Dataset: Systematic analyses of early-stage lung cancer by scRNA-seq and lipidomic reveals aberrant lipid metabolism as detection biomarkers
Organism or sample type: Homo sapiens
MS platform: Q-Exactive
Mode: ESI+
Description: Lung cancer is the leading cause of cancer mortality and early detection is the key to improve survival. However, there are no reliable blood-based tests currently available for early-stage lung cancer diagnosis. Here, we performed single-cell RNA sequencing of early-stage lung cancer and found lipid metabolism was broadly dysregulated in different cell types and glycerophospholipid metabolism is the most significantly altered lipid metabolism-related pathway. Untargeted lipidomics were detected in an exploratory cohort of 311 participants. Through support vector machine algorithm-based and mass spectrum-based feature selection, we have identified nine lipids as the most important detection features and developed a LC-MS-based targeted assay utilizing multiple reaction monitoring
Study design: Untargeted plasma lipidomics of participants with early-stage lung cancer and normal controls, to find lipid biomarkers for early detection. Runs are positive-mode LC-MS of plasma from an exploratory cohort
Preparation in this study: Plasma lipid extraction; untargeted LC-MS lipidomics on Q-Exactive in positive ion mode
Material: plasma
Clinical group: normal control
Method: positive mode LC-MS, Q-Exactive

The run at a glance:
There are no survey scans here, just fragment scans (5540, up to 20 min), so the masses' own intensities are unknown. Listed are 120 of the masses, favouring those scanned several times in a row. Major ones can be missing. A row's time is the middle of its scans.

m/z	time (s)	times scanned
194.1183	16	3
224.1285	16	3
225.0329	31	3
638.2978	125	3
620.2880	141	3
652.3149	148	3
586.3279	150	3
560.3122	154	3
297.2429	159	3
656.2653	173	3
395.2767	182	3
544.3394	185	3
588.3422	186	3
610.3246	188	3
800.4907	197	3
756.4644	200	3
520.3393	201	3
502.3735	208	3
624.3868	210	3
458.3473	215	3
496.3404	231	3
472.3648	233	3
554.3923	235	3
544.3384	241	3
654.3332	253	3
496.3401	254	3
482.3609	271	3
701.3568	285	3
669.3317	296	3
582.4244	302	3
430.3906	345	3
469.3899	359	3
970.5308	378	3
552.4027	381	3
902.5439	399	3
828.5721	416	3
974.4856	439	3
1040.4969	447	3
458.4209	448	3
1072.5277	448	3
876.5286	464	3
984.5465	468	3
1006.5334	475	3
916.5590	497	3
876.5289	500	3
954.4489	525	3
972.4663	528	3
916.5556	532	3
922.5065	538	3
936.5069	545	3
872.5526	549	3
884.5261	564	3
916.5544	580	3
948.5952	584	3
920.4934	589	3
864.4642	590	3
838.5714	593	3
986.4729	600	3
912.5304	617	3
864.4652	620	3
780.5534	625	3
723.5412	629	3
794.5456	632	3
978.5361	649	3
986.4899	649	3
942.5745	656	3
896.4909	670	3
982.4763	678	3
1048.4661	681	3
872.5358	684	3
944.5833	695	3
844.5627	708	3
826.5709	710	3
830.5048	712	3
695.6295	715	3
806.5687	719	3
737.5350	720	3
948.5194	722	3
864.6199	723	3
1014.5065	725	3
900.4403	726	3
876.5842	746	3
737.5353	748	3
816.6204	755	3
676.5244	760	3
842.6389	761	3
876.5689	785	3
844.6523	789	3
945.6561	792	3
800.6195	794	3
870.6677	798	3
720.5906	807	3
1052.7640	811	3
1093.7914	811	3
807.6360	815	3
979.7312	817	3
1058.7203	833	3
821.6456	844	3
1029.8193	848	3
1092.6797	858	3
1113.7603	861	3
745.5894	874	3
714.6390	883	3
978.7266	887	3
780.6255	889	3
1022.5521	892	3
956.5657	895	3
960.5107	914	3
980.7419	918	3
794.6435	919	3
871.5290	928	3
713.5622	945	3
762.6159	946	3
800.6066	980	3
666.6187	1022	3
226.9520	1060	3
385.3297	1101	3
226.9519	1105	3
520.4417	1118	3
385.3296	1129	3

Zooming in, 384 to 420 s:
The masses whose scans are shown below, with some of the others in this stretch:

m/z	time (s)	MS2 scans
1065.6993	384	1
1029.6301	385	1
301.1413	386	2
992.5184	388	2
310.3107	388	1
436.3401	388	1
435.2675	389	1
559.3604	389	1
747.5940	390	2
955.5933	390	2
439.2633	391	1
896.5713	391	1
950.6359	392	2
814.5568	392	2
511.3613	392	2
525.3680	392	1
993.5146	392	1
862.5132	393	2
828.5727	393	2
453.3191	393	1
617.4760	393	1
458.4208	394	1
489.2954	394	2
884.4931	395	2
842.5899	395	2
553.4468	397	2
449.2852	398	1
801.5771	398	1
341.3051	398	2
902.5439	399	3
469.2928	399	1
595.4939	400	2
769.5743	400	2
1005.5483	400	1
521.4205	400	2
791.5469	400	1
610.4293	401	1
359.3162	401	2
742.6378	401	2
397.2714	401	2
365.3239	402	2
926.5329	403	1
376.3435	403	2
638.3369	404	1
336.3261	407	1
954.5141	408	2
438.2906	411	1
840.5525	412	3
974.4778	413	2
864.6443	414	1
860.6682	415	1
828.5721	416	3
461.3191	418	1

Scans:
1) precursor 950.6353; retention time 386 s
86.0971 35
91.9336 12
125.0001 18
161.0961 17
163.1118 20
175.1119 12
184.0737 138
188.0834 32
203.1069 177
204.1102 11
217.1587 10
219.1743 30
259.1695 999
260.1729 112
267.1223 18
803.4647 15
Best ion formula, uncertain: C56H88NO11+.
Peak assignments:
- 259.1695 = C17H23O2+
- 203.1069 = C13H15O2+

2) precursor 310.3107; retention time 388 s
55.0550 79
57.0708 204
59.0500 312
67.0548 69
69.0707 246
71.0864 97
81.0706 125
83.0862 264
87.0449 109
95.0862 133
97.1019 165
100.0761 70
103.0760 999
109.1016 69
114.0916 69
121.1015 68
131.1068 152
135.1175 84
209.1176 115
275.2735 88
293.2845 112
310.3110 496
Ion formula C20H40NO+; adduct and structure open.
Peak assignments:
- 310.3110 = C20H40NO+ (precursor)
- 293.2845 = C20H37O+
- 275.2735 = C20H35+
- 135.1175 = C10H15+
- 121.1015 = C9H13+
- 114.0916 = C6H12NO+
- 109.1016 = C8H13+
- 100.0761 = C5H10NO+
- 97.1019 = C7H13+
- 95.0862 = C7H11+
- 83.0862 = C6H11+
- 81.0706 = C6H9+
- 71.0864 = C5H11+
- 69.0707 = C5H9+
- 67.0548 = C5H7+
- 59.0500 = C3H7O+
- 57.0708 = C4H9+
- 55.0550 = C4H7+

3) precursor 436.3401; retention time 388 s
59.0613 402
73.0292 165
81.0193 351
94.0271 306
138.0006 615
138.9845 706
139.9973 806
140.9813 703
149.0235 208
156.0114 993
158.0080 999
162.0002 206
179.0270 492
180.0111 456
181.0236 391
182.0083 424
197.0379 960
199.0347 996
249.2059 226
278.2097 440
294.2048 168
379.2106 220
Best ion formula, uncertain: C26H46NO4+. A better scan would help confirm this. Much of the strong signal is not assigned to this ion.

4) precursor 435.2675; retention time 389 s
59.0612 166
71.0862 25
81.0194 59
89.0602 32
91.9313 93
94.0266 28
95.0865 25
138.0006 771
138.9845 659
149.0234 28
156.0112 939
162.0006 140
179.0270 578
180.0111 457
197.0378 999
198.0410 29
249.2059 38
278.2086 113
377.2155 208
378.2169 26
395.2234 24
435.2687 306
Small ions: 59.0612 C2H7N2+. Tentative formulas, best first: C24H39N2O3S+ 0.21.

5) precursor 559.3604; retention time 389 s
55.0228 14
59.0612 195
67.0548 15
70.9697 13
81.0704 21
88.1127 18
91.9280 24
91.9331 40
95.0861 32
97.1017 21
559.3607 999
Small ions: 97.1017 C7H13+, 95.0861 C7H11+, 88.1127 C5H14N+, 81.0704 C6H9+, 67.0548 C5H7+, 59.0612 C2H7N2+.

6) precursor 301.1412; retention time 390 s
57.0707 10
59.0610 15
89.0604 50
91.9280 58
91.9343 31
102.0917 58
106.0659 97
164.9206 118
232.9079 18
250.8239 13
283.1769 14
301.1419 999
Small ions: 106.0659 C7H8N+, 89.0604 C4H9O2+, 59.0610 C2H7N2+, 57.0707 C4H9+. Often a marker: 89.0604 (polyethylene glycol unit); isomers are possible.

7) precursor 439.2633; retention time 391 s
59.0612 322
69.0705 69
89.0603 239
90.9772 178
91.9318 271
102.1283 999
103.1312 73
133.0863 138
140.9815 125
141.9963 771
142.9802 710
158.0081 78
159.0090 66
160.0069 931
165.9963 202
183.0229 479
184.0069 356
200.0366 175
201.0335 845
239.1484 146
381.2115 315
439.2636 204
Small ions: 102.1283 C6H16N+, 89.0603 C4H9O2+, 69.0705 C5H9+, 59.0612 C2H7N2+. Often a marker: 89.0603 (polyethylene glycol unit); isomers are possible.

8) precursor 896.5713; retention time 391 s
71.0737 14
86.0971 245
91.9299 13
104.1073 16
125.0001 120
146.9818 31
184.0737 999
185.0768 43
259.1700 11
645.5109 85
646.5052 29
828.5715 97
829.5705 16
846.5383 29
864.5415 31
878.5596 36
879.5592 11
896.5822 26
Probably PC 44:11;O, C52H82NO9P, as [M+H]+.
Peak assignments:
- 896.5822 = C52H83NO9P+ (precursor)
- 645.5109 = C40H69O6+
- 125.0001 = C2H6O4P+
- 86.0971 = C5H12N+

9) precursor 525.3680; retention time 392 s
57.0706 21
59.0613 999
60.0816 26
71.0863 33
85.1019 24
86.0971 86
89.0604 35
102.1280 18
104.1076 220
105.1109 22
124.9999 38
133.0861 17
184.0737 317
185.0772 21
Small ions: 104.1076 C5H14NO+, 86.0971 C5H12N+, 59.0613 C2H7N2+. Often a marker: 104.1076 (choline); isomers are possible. Tentative formulas, best first: C32H49N2O4+ 0.36.

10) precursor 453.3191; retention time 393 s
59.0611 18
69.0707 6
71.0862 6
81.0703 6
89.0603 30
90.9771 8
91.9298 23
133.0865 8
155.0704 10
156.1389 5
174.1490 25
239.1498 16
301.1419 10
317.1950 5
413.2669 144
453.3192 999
Best ion formula, uncertain: C24H46NaO6+. A better scan would help confirm this.

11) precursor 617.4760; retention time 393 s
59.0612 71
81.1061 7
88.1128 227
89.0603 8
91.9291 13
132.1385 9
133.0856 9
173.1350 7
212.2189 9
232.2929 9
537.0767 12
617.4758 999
Best ion formula, uncertain: C36H66NaO6+. A better scan would help confirm this.

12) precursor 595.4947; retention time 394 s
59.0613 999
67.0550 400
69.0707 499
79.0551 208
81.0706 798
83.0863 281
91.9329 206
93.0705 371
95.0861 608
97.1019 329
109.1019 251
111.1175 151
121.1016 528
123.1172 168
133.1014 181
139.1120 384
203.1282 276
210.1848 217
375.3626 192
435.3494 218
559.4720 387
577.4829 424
Best ion formula, uncertain: C36H67O6+.
Peak assignments:
- 577.4829 = C36H65O5+
- 559.4720 = C36H63O4+
- 435.3494 = C27H47O4+
- 375.3626 = C26H47O+
- 203.1282 = C10H19O4+
- 139.1120 = C9H15O+
- 133.1014 = C10H13+
- 123.1172 = C9H15+
- 121.1016 = C9H13+
- 111.1175 = C8H15+
- 109.1019 = C8H13+
- 97.1019 = C7H13+
- 95.0861 = C7H11+
- 93.0705 = C7H9+
- 83.0863 = C6H11+
- 81.0706 = C6H9+
- 79.0551 = C6H7+
- 69.0707 = C5H9+
- 67.0550 = C5H7+

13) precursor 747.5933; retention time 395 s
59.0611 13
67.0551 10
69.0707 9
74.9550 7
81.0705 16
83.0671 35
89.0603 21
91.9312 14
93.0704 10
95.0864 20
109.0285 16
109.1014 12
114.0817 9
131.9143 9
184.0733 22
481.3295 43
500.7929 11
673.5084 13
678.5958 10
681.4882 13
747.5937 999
Small ions: 109.1014 C8H13+, 95.0864 C7H11+, 93.0704 C7H9+, 89.0603 C4H9O2+, 81.0705 C6H9+, 69.0707 C5H9+, 67.0551 C5H7+, 59.0611 C2H7N2+. Often a marker: 89.0603 (polyethylene glycol unit); isomers are possible.

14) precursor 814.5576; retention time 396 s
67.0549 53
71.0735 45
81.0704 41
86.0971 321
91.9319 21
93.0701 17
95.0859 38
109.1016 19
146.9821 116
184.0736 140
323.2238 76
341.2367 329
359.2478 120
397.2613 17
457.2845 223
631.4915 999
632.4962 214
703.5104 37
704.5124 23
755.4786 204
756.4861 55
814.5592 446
A weak lead: PC 34:1;O2, C42H82NO10P, [M+Na]+.
Peak assignments:
- 814.5592 = C42H82NNaO10P+ (precursor)
- 756.4861 = C38H72NNaO10P+
- 323.2238 = C19H31O4+
- 146.9821 = C2H5NaO4P+
- 86.0971 = C5H12N+
- 81.0704 = C6H9+
- 67.0549 = C5H7+

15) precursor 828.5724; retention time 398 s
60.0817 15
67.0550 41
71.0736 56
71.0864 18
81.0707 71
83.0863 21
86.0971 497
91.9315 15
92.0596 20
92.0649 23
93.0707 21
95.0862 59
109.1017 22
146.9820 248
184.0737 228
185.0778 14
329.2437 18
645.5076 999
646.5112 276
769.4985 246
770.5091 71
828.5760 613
A weak lead: PC 35:1;O2, C43H84NO10P, [M+Na]+.
Peak assignments:
- 828.5760 = C43H84NNaO10P+ (precursor)
- 769.4985 = C40H75NaO10P+
- 146.9820 = C2H5NaO4P+
- 95.0862 = C7H11+
- 86.0971 = C5H12N+
- 81.0707 = C6H9+
- 67.0550 = C5H7+

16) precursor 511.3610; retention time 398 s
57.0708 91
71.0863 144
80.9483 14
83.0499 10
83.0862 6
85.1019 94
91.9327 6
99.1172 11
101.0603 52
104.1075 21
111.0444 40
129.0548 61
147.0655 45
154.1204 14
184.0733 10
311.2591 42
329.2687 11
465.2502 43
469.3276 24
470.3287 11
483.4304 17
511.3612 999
Small ions: 104.1075 C5H14NO+, 99.1172 C7H15+, 85.1019 C6H13+, 71.0863 C5H11+, 57.0708 C4H9+.

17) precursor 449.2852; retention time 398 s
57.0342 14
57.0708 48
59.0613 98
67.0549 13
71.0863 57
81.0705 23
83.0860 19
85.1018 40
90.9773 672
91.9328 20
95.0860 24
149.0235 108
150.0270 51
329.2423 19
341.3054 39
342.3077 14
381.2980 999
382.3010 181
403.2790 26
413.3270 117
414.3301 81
Small ions: 71.0863 C5H11+, 59.0613 C2H7N2+.

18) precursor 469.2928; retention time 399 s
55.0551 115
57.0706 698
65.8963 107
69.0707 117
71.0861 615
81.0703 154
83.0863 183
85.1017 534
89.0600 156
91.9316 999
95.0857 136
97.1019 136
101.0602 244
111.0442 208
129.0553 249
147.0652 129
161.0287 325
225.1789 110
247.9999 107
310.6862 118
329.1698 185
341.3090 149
Best ion formula, uncertain: C24H46KO6+.
Peak assignments:
- 341.3090 = C21H41O3+
- 147.0652 = C6H11O4+
- 129.0553 = C6H9O3+
- 111.0442 = C6H7O2+
- 101.0602 = C5H9O2+
- 97.1019 = C7H13+
- 95.0857 = C7H11+
- 85.1017 = C6H13+
- 83.0863 = C6H11+
- 81.0703 = C6H9+
- 71.0861 = C5H11+
- 69.0707 = C5H9+
- 57.0706 = C4H9+
- 55.0551 = C4H7+

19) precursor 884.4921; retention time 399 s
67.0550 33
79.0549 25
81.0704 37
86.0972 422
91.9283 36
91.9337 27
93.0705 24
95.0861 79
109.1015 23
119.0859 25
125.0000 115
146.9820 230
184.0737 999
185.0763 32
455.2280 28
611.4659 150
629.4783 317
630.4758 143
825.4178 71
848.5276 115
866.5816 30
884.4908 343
Small ions: 95.0861 C7H11+, 86.0972 C5H12N+.

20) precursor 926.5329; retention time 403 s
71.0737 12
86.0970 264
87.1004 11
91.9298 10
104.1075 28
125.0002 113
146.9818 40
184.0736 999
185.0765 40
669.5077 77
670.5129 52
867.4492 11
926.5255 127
Best ion formula, uncertain: C50H82KNO10P+.
Peak assignments:
- 926.5255 = C50H82KNO10P+ (precursor)
- 86.0970 = C5H12N+

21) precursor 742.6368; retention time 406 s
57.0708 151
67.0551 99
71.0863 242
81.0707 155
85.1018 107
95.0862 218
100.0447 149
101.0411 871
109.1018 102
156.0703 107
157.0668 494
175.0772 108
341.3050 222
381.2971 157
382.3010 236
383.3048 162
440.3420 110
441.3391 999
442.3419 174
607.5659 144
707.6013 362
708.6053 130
The fragments point to diacylglycerol: DG 18:0_26:6, C47H80O5, [M+NH4]+.
Peak assignments:
- 707.6013 = C47H79O4+
- 607.5659 = C39H75O4+
- 441.3391 = C29H45O3+
- 440.3420 = C25H46NO5+
- 341.3050 = C21H41O3+
- 175.0772 = C11H11O2+
- 109.1018 = C8H13+
- 95.0862 = C7H11+
- 85.1018 = C6H13+
- 81.0707 = C6H9+
- 71.0863 = C5H11+
- 67.0551 = C5H7+
- 57.0708 = C4H9+

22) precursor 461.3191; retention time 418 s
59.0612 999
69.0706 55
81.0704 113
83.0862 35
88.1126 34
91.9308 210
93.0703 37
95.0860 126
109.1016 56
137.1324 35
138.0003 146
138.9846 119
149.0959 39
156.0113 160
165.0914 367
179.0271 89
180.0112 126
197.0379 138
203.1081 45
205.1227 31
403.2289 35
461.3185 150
Small ions: 109.1016 C8H13+, 95.0860 C7H11+, 81.0704 C6H9+, 69.0706 C5H9+, 59.0612 C2H7N2+.

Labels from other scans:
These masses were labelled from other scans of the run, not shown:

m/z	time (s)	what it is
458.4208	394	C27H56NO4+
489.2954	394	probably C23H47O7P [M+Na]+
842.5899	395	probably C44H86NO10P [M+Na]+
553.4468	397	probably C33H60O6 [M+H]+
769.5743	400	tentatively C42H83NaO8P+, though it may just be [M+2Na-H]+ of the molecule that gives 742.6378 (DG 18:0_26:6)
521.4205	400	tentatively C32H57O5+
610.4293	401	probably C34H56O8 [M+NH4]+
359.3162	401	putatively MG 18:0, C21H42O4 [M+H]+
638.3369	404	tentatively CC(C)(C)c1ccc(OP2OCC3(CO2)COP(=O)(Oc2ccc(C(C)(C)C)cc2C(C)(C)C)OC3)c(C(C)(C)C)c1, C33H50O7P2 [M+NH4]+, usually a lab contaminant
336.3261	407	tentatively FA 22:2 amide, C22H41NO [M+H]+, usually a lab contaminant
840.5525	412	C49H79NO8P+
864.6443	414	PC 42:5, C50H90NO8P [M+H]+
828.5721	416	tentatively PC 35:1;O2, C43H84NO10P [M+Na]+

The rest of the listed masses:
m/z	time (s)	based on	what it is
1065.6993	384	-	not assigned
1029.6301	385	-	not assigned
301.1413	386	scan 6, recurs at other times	not assigned (perhaps background, or a peak's tail)
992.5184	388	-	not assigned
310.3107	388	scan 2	C20H40NO+
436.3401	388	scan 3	tentatively C26H46NO4+ (the spectrum may be mixed)
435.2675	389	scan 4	not assigned
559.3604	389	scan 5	not assigned
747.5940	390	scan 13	not assigned
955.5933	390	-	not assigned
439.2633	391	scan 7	not assigned
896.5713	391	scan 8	likely PC 44:11;O, C52H82NO9P [M+H]+
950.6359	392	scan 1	tentatively C56H88NO11+
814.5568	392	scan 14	tentatively PC 34:1;O2, C42H82NO10P [M+Na]+
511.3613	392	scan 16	not assigned
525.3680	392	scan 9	not assigned
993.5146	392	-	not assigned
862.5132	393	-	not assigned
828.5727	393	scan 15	tentatively PC 35:1;O2, C43H84NO10P [M+Na]+
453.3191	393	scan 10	tentatively C24H46NaO6+
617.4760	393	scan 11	tentatively C36H66NaO6+
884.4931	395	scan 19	not assigned
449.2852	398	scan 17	not assigned
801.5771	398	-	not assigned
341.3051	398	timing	probably [M+H-H2O]+ of the molecule that gives 359.3162 (putatively MG 18:0)
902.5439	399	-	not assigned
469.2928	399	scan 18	tentatively C24H46KO6+
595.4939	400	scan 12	tentatively C36H67O6+
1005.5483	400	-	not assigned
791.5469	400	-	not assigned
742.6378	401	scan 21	DG 18:0_26:6, C47H80O5 [M+NH4]+
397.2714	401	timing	probably [M+K]+ of the molecule that gives 359.3162 (putatively MG 18:0)
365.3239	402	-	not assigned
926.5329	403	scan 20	tentatively C50H82KNO10P+
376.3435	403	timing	probably [M+NH4]+ of the molecule that gives 359.3162 (putatively MG 18:0)
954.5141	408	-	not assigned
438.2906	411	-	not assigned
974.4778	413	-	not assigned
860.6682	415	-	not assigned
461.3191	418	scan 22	not assigned

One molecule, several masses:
- At 401 s, 4 masses probably come from one molecule, putatively MG 18:0 (C21H42O4): 359.3162 [M+H]+, 376.3435 [M+NH4]+, 397.2714 [M+K]+ and 341.3051 [M+H-H2O]+.